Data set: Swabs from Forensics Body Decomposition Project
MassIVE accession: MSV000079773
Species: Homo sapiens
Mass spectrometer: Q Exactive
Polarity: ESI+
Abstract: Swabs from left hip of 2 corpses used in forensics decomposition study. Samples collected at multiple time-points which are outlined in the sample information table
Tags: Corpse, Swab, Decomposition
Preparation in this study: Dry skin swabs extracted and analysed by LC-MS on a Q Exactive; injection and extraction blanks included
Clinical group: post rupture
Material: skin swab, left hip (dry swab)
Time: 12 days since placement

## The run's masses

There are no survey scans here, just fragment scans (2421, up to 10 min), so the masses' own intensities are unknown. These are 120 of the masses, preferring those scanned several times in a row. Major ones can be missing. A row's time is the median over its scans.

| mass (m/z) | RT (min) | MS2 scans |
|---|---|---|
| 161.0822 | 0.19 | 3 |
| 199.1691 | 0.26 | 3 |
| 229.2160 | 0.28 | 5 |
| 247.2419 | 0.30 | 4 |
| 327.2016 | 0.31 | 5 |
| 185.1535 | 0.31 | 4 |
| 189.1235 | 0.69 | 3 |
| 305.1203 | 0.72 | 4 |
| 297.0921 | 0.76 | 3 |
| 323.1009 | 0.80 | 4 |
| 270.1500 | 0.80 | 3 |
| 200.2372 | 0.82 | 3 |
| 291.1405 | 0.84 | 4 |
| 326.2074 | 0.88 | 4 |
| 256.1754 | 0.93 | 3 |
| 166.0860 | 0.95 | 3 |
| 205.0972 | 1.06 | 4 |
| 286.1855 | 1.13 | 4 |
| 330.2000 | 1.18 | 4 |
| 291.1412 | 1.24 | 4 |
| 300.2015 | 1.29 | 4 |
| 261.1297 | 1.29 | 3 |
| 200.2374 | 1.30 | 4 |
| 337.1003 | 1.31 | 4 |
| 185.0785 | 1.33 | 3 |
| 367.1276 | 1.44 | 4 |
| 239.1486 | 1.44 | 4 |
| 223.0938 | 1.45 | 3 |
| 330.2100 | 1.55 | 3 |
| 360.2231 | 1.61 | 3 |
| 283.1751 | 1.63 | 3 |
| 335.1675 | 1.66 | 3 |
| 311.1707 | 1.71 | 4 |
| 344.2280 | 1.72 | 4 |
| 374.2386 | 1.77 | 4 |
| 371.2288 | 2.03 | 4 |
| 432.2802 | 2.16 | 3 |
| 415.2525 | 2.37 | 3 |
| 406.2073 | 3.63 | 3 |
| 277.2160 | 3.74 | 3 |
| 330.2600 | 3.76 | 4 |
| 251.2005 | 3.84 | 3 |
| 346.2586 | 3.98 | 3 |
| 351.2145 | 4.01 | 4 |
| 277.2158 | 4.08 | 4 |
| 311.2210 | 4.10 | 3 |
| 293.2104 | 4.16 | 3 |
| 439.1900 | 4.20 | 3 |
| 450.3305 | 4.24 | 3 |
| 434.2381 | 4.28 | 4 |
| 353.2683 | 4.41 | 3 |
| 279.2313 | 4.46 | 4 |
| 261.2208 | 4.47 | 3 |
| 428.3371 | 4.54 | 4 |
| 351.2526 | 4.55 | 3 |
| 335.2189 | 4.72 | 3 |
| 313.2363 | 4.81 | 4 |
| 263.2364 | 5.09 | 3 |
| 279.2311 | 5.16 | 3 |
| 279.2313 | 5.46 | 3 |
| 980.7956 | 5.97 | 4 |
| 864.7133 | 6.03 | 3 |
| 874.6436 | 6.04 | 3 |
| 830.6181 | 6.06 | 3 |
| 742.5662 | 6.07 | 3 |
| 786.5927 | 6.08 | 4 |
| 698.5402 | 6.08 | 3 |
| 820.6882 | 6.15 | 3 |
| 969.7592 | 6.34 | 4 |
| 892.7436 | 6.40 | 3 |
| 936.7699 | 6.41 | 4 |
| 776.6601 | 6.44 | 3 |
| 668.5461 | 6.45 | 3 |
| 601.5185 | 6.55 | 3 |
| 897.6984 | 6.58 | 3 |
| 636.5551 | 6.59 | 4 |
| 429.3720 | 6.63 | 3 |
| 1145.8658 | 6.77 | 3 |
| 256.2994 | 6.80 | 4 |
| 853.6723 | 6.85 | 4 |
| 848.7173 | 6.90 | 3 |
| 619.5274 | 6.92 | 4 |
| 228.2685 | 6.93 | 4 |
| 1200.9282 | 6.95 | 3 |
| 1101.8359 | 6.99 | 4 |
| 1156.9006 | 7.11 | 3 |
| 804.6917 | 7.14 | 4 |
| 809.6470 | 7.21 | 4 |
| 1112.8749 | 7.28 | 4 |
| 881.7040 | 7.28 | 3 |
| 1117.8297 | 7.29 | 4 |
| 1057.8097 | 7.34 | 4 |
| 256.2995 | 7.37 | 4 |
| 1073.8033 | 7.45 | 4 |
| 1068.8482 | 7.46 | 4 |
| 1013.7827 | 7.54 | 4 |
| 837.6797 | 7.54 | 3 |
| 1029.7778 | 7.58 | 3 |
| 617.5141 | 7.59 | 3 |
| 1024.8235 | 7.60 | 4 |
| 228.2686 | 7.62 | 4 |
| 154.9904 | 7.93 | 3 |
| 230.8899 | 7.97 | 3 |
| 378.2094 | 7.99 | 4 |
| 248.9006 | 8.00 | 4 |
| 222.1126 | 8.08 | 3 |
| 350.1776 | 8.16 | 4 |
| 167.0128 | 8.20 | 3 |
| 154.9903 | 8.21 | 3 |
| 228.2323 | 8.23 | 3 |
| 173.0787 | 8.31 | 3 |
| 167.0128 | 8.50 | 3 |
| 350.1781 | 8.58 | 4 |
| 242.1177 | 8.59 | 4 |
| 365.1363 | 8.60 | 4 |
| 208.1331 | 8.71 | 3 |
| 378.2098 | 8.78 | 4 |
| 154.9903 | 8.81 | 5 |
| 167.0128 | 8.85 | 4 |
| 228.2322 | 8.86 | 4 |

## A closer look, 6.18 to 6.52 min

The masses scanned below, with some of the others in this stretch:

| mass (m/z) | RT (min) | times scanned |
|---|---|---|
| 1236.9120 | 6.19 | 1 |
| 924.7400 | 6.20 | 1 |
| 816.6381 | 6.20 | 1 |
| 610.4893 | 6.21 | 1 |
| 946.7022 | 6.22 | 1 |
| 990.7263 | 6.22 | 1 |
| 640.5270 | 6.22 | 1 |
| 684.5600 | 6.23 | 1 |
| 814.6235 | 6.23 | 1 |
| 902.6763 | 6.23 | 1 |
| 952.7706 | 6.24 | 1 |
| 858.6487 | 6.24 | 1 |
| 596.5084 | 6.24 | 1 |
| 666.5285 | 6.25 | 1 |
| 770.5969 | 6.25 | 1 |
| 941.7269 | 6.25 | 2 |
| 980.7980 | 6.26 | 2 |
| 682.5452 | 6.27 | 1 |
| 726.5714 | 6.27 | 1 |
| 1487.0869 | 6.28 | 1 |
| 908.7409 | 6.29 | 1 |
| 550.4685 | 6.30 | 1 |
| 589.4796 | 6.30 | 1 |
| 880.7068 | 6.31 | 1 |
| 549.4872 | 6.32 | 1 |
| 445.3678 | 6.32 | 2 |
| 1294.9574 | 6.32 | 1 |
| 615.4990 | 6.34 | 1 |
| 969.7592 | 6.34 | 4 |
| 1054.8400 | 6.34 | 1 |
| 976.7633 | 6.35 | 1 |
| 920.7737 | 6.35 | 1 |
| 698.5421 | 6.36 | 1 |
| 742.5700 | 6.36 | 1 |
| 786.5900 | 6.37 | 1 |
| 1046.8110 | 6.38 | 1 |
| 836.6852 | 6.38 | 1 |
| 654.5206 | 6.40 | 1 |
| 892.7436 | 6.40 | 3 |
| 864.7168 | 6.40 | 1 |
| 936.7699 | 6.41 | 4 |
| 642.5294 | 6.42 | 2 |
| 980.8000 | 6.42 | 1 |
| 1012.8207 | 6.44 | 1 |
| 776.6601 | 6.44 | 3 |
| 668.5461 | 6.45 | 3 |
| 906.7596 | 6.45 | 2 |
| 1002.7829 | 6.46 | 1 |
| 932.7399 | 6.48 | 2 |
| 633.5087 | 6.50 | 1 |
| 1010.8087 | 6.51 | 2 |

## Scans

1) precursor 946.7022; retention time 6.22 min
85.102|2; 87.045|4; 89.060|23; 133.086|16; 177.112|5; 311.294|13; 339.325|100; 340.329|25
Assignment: Likely formula C24H48O8 ([2M+NH4]+, ion C48H100NO16+). This ion alone may not settle the call.
Peak assignments:
  87.045 C4H7O2+
  89.060 C4H9O2+
  177.112 C8H17O4+
  311.294 C20H39O2+
  339.325 C22H43O2+

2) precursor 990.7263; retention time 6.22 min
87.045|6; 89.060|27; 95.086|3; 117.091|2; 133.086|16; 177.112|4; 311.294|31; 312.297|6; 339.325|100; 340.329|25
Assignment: Small ions: 89.060 C4H9O2+, 87.045 C4H7O2+. Possible markers: 89.060 (polyethylene glycol unit).

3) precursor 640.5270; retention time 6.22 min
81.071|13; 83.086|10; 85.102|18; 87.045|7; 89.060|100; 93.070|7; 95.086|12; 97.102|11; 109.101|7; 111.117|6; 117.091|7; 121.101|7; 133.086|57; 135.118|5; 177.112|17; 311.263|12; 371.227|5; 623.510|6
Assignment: Small ions: 111.117 C8H15+, 109.101 C8H13+, 97.102 C7H13+, 95.086 C7H11+, 93.070 C7H9+, 89.060 C4H9O2+, 87.045 C4H7O2+, 85.102 C6H13+, 83.086 C6H11+. Possible markers: 89.060 (polyethylene glycol unit).

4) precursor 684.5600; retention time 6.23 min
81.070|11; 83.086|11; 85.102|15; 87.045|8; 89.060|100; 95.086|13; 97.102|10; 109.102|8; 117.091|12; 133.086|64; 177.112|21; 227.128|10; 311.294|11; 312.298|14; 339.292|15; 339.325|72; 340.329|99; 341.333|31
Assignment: [M+NH4]+ of C36H74O10; a weak lead is CCCCCCCCCCCCCCCCCCOCCOCCOCCOCCOCCOCCOCCOCCOCCO or something close to it.
Peak assignments:
  81.070 C6H9+
  83.086 C6H11+
  85.102 C6H13+
  87.045 C4H7O2+
  95.086 C7H11+
  97.102 C7H13+
  109.102 C8H13+
  117.091 C6H13O2+
  227.128 C12H19O4+
  311.294 C20H39O2+
  339.292 C21H39O3+
  339.325 C22H43O2+
Chance of each structure for C36H74O10 [M+NH4]+:
  CCCCCCCCCCCCCCCCCCOCCOCCOCCOCCOCCOCCOCCOCCOCCO, p=0.26
  not listed, p=0.74

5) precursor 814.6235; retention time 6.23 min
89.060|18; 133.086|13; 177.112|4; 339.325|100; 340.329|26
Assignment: Likely formula C42H84O13 ([M+NH4]+, ion C42H88NO13+).
Peak assignments:
  89.060 C4H9O2+
  339.325 C22H43O2+
Chance of each structure for C42H84O13 [M+NH4]+:
  CCCCCCCCCCCCCCCCCCCC(=O)OCCOCCOCCOCCOCCOCCOCCOCCOCCOCCOCCO (in silico), p=0.19
  not listed, p=0.81

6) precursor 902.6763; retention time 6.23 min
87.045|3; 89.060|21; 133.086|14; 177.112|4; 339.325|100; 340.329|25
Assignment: [M+NH4]+ of C46H92O15; a weak lead is CCCCCCCCCCCCCCCCCCCC(=O)OCCOCCOCCOCCOCCOCCOCCOCCOCCOCCOCCOCCOCCO or something close to it.
Peak assignments:
  89.060 C4H9O2+
  177.112 C8H17O4+
  339.325 C22H43O2+

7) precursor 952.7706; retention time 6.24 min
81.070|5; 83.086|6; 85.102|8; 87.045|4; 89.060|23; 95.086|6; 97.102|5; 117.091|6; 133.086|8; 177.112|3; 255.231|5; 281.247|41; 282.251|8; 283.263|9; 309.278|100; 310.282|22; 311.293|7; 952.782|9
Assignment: Small ions: 95.086 C7H11+, 89.060 C4H9O2+, 85.102 C6H13+, 83.086 C6H11+, 81.070 C6H9+. Possible markers: 89.060 (polyethylene glycol unit).

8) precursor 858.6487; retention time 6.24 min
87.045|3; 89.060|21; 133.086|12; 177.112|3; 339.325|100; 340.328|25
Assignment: Likely formula C44H88O14 ([M+NH4]+, ion C44H92NO14+).
Peak assignments:
  89.060 C4H9O2+
  339.325 C22H43O2+
Chance of each structure for C44H88O14 [M+NH4]+:
  CCCCCCCCCCCCCCCCCCCC(=O)OCCOCCOCCOCCOCCOCCOCCOCCOCCOCCOCCOCCO (in silico), p=0.18
  CCCCCCCCC=CCCCCCCCCOCCOCCOCCOCCOCCOCCOCCOCCOCCOCCOCCOCCOCCO (in silico), p=0.03
  not listed, p=0.79

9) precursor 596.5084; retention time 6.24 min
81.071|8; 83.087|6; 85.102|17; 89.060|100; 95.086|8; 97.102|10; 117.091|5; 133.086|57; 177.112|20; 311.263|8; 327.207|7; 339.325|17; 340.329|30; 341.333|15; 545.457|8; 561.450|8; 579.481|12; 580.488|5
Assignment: [M+NH4]+ of C32H66O8; a weak lead is CCCCCCCCCCCCCCCCCCOCCOCCOCCOCCOCCOCCOCCO or something close to it.
Peak assignments:
  85.102 C6H13+
  95.086 C7H11+
  97.102 C7H13+
  117.091 C6H13O2+
  579.481 C32H67O8+ (NH3 lost)
Chance of each structure for C32H66O8 [M+NH4]+:
  CCCCCCCCCCCCCCCCCCOCCOCCOCCOCCOCCOCCOCCO, p=0.32
  not listed, p=0.68

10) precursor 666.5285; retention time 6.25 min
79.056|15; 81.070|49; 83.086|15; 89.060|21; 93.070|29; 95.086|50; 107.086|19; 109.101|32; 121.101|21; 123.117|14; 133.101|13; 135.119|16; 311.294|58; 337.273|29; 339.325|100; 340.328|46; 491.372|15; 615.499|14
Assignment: Small ions: 123.117 C9H15+, 109.101 C8H13+, 107.086 C8H11+, 95.086 C7H11+, 93.070 C7H9+, 89.060 C4H9O2+, 83.086 C6H11+, 81.070 C6H9+. Possible markers: 89.060 (polyethylene glycol unit).

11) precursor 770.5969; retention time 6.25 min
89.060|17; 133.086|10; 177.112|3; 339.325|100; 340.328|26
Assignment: Likely formula C40H80O12 ([M+NH4]+, ion C40H84NO12+).
Peak assignments:
  89.060 C4H9O2+
  339.325 C22H43O2+
Chance of each structure for C40H80O12 [M+NH4]+:
  CCCCCCCCCCCCCCCCCCCC(=O)OCCOCCOCCOCCOCCOCCOCCOCCOCCOCCO (in silico), p=0.14
  CCCCCCCCC=CCCCCCCCCOCCOCCOCCOCCOCCOCCOCCOCCOCCOCCOCCO (in silico), p=0.03
  not listed, p=0.83

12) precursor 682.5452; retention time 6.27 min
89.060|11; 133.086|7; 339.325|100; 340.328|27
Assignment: Likely formula C36H72O10 ([M+NH4]+, ion C36H76NO10+).
Peak assignments:
  339.325 C22H43O2+
Chance of each structure for C36H72O10 [M+NH4]+:
  CCCCCCCCCCCCCCCCCCCC(=O)OCCOCCOCCOCCOCCOCCOCCOCCO (in silico), p=0.18
  CCCCCCCCC=CCCCCCCCCOCCOCCOCCOCCOCCOCCOCCOCCOCCO, p=0.05
  not listed, p=0.77

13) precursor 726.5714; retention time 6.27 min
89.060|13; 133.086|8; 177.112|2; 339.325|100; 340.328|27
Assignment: Likely formula C38H76O11 ([M+NH4]+, ion C38H80NO11+).
Peak assignments:
  339.325 C22H43O2+
Chance of each structure for C38H76O11 [M+NH4]+:
  CCCCCCCCC=CCCCCCCCCOCCOCCOCCOCCOCCOCCOCCOCCOCCOCCO, p=0.23
  CCCCCCCCCCCCCCCCCCCC(=O)OCCOCCOCCOCCOCCOCCOCCOCCOCCO (in silico), p=0.11
  not listed, p=0.66

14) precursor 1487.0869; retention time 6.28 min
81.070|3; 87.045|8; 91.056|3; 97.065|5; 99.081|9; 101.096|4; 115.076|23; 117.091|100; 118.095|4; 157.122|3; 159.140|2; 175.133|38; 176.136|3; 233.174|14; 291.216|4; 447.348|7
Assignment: Likely formula C75H152O26 ([M+NH4]+, ion C75H156NO26+).
Peak assignments:
  87.045 C4H7O2+
  97.065 C6H9O+
  99.081 C6H11O+
  115.076 C6H11O2+
  117.091 C6H13O2+
  175.133 C9H19O3+
  233.174 C12H25O4+
  447.348 C28H47O4+
Chance of each structure for C75H152O26 [M+NH4]+:
  CC(O)COC(C)COC(C)COC(C)COC(C)COC(C)COC(C)COC(C)COC(C)COC(C)COC(C)COC(C)COC(C)COC(C)COC(C)COC(C)COC(C)COC(C)COC(C)COC(C)COC(C)COC(C)COC(C)COC(C)COC(C)CO, p=0.49
  not listed, p=0.51

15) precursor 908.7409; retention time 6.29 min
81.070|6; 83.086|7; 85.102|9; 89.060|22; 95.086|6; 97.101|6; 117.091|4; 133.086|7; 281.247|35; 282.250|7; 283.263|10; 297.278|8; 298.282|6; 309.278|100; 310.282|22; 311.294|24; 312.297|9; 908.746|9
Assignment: Small ions: 97.101 C7H13+, 95.086 C7H11+, 89.060 C4H9O2+, 85.102 C6H13+, 83.086 C6H11+, 81.070 C6H9+. Possible markers: 89.060 (polyethylene glycol unit).

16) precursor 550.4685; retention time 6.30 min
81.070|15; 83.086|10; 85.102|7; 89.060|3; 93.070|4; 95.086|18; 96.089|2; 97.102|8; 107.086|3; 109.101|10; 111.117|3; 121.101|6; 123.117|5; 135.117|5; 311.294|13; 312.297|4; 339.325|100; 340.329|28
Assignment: Small ions: 109.101 C8H13+, 97.102 C7H13+, 95.086 C7H11+, 85.102 C6H13+, 83.086 C6H11+, 81.070 C6H9+.

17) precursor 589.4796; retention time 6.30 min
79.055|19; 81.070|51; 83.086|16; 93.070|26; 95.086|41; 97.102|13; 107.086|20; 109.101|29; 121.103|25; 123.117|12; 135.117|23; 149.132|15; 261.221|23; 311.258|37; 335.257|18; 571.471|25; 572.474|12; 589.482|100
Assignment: Likely formula C37H64O5 ([M+H]+, ion C37H65O5+).
Peak assignments:
  79.055 C6H7+
  81.070 C6H9+
  83.086 C6H11+
  93.070 C7H9+
  95.086 C7H11+
  97.102 C7H13+
  107.086 C8H11+
  109.101 C8H13+
  123.117 C9H15+
  135.117 C10H15+
  149.132 C11H17+
  261.221 C18H29O+
  311.258 C19H35O3+
  335.257 C21H35O3+
  571.471 C37H63O4+ (H2O lost)
  589.482 precursor

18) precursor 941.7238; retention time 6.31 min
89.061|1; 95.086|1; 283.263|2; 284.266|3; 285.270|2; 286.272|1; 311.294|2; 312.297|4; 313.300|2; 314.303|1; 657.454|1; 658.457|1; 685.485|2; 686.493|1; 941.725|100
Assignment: Tentative composition C52H102NaO12+.

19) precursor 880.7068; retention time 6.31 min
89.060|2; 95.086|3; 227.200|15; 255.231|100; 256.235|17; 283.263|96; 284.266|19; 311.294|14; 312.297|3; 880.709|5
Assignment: [M+NH4]+ of C48H94O12; a weak lead is CCCCCCCCCCCCCCCCCC(=O)OCCOCCOCCOCCOCCOCCOCCOCCOCCOC(=O)CCCCCCCCCCC or something close to it.
Peak assignments:
  227.200 C14H27O2+
  255.231 C16H31O2+
  283.263 C18H35O2+
  311.294 C20H39O2+
  880.709 precursor

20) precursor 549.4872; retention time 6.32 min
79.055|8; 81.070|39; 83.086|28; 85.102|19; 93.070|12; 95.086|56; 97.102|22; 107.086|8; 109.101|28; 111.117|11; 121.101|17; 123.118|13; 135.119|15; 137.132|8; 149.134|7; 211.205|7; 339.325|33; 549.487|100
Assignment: Likely formula C35H66O5 ([M+H-H2O]+, ion C35H65O4+).
Peak assignments:
  79.055 C6H7+
  81.070 C6H9+
  83.086 C6H11+
  85.102 C6H13+
  93.070 C7H9+
  95.086 C7H11+
  97.102 C7H13+
  107.086 C8H11+
  109.101 C8H13+
  111.117 C8H15+
  137.132 C10H17+
  211.205 C14H27O+
  339.325 C22H43O2+
  549.487 precursor

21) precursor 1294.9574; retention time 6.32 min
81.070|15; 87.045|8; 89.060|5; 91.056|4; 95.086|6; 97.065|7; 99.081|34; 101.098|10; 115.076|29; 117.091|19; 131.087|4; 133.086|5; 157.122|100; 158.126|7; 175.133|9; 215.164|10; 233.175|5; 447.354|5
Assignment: Small ions: 115.076 C6H11O2+, 99.081 C6H11O+, 97.065 C6H9O+, 95.086 C7H11+, 89.060 C4H9O2+, 81.070 C6H9+.

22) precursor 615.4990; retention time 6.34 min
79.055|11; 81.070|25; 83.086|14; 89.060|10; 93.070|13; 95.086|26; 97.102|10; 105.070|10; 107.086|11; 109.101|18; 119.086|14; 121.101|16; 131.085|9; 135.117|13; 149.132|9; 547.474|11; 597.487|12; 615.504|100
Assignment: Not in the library, but it fragments like DG 36:6 offset by +2.0157 = +H2. Formula C39H66O5, [M+H]+. The formula is firmer than the structure.
Peak assignments:
  79.055 C6H7+
  81.070 C6H9+
  83.086 C6H11+
  93.070 C7H9+
  95.086 C7H11+
  97.102 C7H13+
  105.070 C8H9+
  107.086 C8H11+
  109.101 C8H13+
  119.086 C9H11+
  131.085 C10H11+
  135.117 C10H15+
  149.132 C11H17+
  615.504 precursor

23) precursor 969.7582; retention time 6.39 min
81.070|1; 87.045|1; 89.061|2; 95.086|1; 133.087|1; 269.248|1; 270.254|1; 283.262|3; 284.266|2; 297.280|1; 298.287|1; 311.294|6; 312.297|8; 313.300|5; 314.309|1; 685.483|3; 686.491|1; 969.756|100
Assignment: Small ions: 95.086 C7H11+, 81.070 C6H9+.

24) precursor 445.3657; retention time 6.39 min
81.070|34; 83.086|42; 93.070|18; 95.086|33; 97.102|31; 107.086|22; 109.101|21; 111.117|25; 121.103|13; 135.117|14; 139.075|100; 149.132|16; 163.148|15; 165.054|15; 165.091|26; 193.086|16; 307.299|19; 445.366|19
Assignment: Ion formula C29H49O3+; adduct and structure open.
Peak assignments:
  81.070 C6H9+
  83.086 C6H11+
  93.070 C7H9+
  95.086 C7H11+
  97.102 C7H13+
  107.086 C8H11+
  109.101 C8H13+
  111.117 C8H15+
  135.117 C10H15+
  139.075 C8H11O2+
  149.132 C11H17+
  163.148 C12H19+
  165.054 C9H9O3+
  165.091 C10H13O2+
  193.086 C11H13O3+
  307.299 C21H39O+
  445.366 precursor
Chance of each structure for C29H48O3 [M+H]+:
  Cc1c(C)c2c(c(C=O)c1O)CCC(C)(CCCC(C)CCCC(C)CCCC(C)C)O2, p=0.08
  CC(=CCC1=C(C)C(=O)C2(C)OC2(C)C1=O)CCCC(C)CCCC(C)CCCC(C)C, p=0.04
  not listed, p=0.88

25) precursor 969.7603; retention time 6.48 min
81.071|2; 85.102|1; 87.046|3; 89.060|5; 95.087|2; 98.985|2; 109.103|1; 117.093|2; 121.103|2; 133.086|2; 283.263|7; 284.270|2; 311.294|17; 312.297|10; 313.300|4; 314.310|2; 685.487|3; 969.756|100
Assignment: Small ions: 89.060 C4H9O2+. Possible markers: 89.060 (polyethylene glycol unit).

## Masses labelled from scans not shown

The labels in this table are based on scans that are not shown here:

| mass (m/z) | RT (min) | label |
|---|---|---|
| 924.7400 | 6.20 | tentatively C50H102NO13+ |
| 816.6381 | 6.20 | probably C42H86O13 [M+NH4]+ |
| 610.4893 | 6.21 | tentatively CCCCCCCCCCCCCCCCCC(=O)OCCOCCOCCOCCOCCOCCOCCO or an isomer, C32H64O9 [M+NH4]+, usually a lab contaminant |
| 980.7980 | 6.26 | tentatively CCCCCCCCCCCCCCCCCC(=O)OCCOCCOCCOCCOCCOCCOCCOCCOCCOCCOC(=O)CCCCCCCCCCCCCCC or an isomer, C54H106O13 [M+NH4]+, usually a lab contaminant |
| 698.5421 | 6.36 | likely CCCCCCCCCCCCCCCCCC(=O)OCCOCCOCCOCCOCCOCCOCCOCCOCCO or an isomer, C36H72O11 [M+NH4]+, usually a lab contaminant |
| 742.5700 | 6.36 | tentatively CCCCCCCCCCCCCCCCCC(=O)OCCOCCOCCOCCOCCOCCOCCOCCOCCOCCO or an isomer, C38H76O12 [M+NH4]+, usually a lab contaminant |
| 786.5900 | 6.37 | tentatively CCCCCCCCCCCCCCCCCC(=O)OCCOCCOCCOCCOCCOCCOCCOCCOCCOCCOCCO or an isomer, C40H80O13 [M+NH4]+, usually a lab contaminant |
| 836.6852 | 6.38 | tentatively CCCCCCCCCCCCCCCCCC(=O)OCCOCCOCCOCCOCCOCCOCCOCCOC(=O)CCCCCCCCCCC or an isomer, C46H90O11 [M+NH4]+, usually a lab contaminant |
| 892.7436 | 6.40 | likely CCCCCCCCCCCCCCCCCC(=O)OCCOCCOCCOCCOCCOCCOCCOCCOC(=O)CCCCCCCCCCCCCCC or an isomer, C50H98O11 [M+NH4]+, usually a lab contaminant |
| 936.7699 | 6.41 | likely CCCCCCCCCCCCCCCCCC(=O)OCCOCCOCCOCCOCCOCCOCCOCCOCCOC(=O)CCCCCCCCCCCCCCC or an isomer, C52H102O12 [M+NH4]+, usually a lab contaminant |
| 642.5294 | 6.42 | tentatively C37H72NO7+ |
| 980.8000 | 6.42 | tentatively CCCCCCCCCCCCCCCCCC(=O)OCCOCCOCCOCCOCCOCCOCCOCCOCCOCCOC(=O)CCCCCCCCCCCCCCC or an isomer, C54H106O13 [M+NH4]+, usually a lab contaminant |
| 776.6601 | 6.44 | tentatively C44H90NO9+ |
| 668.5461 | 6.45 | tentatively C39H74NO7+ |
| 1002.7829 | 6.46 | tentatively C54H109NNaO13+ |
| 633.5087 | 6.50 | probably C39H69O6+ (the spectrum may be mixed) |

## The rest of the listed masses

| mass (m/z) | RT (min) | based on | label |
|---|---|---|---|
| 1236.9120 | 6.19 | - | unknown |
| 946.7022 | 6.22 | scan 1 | probably C24H48O8 [2M+NH4]+, in a PEG-type series, so probably a contaminant |
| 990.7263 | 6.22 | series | probably a PEG-type polymer or detergent, in a series with steps of C2H4O |
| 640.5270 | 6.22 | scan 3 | unknown |
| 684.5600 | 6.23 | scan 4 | tentatively CCCCCCCCCCCCCCCCCCOCCOCCOCCOCCOCCOCCOCCOCCOCCO or an isomer, C36H74O10 [M+NH4]+, usually a lab contaminant |
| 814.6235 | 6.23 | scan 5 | probably C42H84O13 [M+NH4]+, in a PEG-type series, so probably a contaminant |
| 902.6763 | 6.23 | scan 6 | tentatively CCCCCCCCCCCCCCCCCCCC(=O)OCCOCCOCCOCCOCCOCCOCCOCCOCCOCCOCCOCCOCCO or an isomer, C46H92O15 [M+NH4]+, usually a lab contaminant |
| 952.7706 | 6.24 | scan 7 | unknown |
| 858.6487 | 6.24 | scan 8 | probably C44H88O14 [M+NH4]+, in a PEG-type series, so probably a contaminant |
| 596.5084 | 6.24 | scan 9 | tentatively CCCCCCCCCCCCCCCCCCOCCOCCOCCOCCOCCOCCOCCO or an isomer, C32H66O8 [M+NH4]+, usually a lab contaminant |
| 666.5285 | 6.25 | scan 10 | unknown |
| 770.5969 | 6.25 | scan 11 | probably C40H80O12 [M+NH4]+, in a PEG-type series, so probably a contaminant |
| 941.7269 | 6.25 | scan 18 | tentatively C52H102NaO12+ |
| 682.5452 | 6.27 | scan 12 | probably C36H72O10 [M+NH4]+, in a PEG-type series, so probably a contaminant |
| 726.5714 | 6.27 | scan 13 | probably C38H76O11 [M+NH4]+, in a PEG-type series, so probably a contaminant |
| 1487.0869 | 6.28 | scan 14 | probably C75H152O26 [M+NH4]+ |
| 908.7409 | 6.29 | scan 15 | unknown |
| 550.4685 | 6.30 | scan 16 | unknown |
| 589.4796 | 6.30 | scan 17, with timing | probably C37H64O5 [M+H]+, though it may just be [M+Na]+ of the molecule that gives 549.4872 (C35H66O5) |
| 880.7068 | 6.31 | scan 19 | tentatively CCCCCCCCCCCCCCCCCC(=O)OCCOCCOCCOCCOCCOCCOCCOCCOCCOC(=O)CCCCCCCCCCC or an isomer, C48H94O12 [M+NH4]+, usually a lab contaminant |
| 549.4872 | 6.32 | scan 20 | probably C35H66O5 [M+H-H2O]+ |
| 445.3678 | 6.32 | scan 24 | C29H49O3+ |
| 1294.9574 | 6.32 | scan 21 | unknown |
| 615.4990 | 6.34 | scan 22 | probably C39H66O5 [M+H]+ |
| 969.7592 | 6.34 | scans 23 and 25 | unknown |
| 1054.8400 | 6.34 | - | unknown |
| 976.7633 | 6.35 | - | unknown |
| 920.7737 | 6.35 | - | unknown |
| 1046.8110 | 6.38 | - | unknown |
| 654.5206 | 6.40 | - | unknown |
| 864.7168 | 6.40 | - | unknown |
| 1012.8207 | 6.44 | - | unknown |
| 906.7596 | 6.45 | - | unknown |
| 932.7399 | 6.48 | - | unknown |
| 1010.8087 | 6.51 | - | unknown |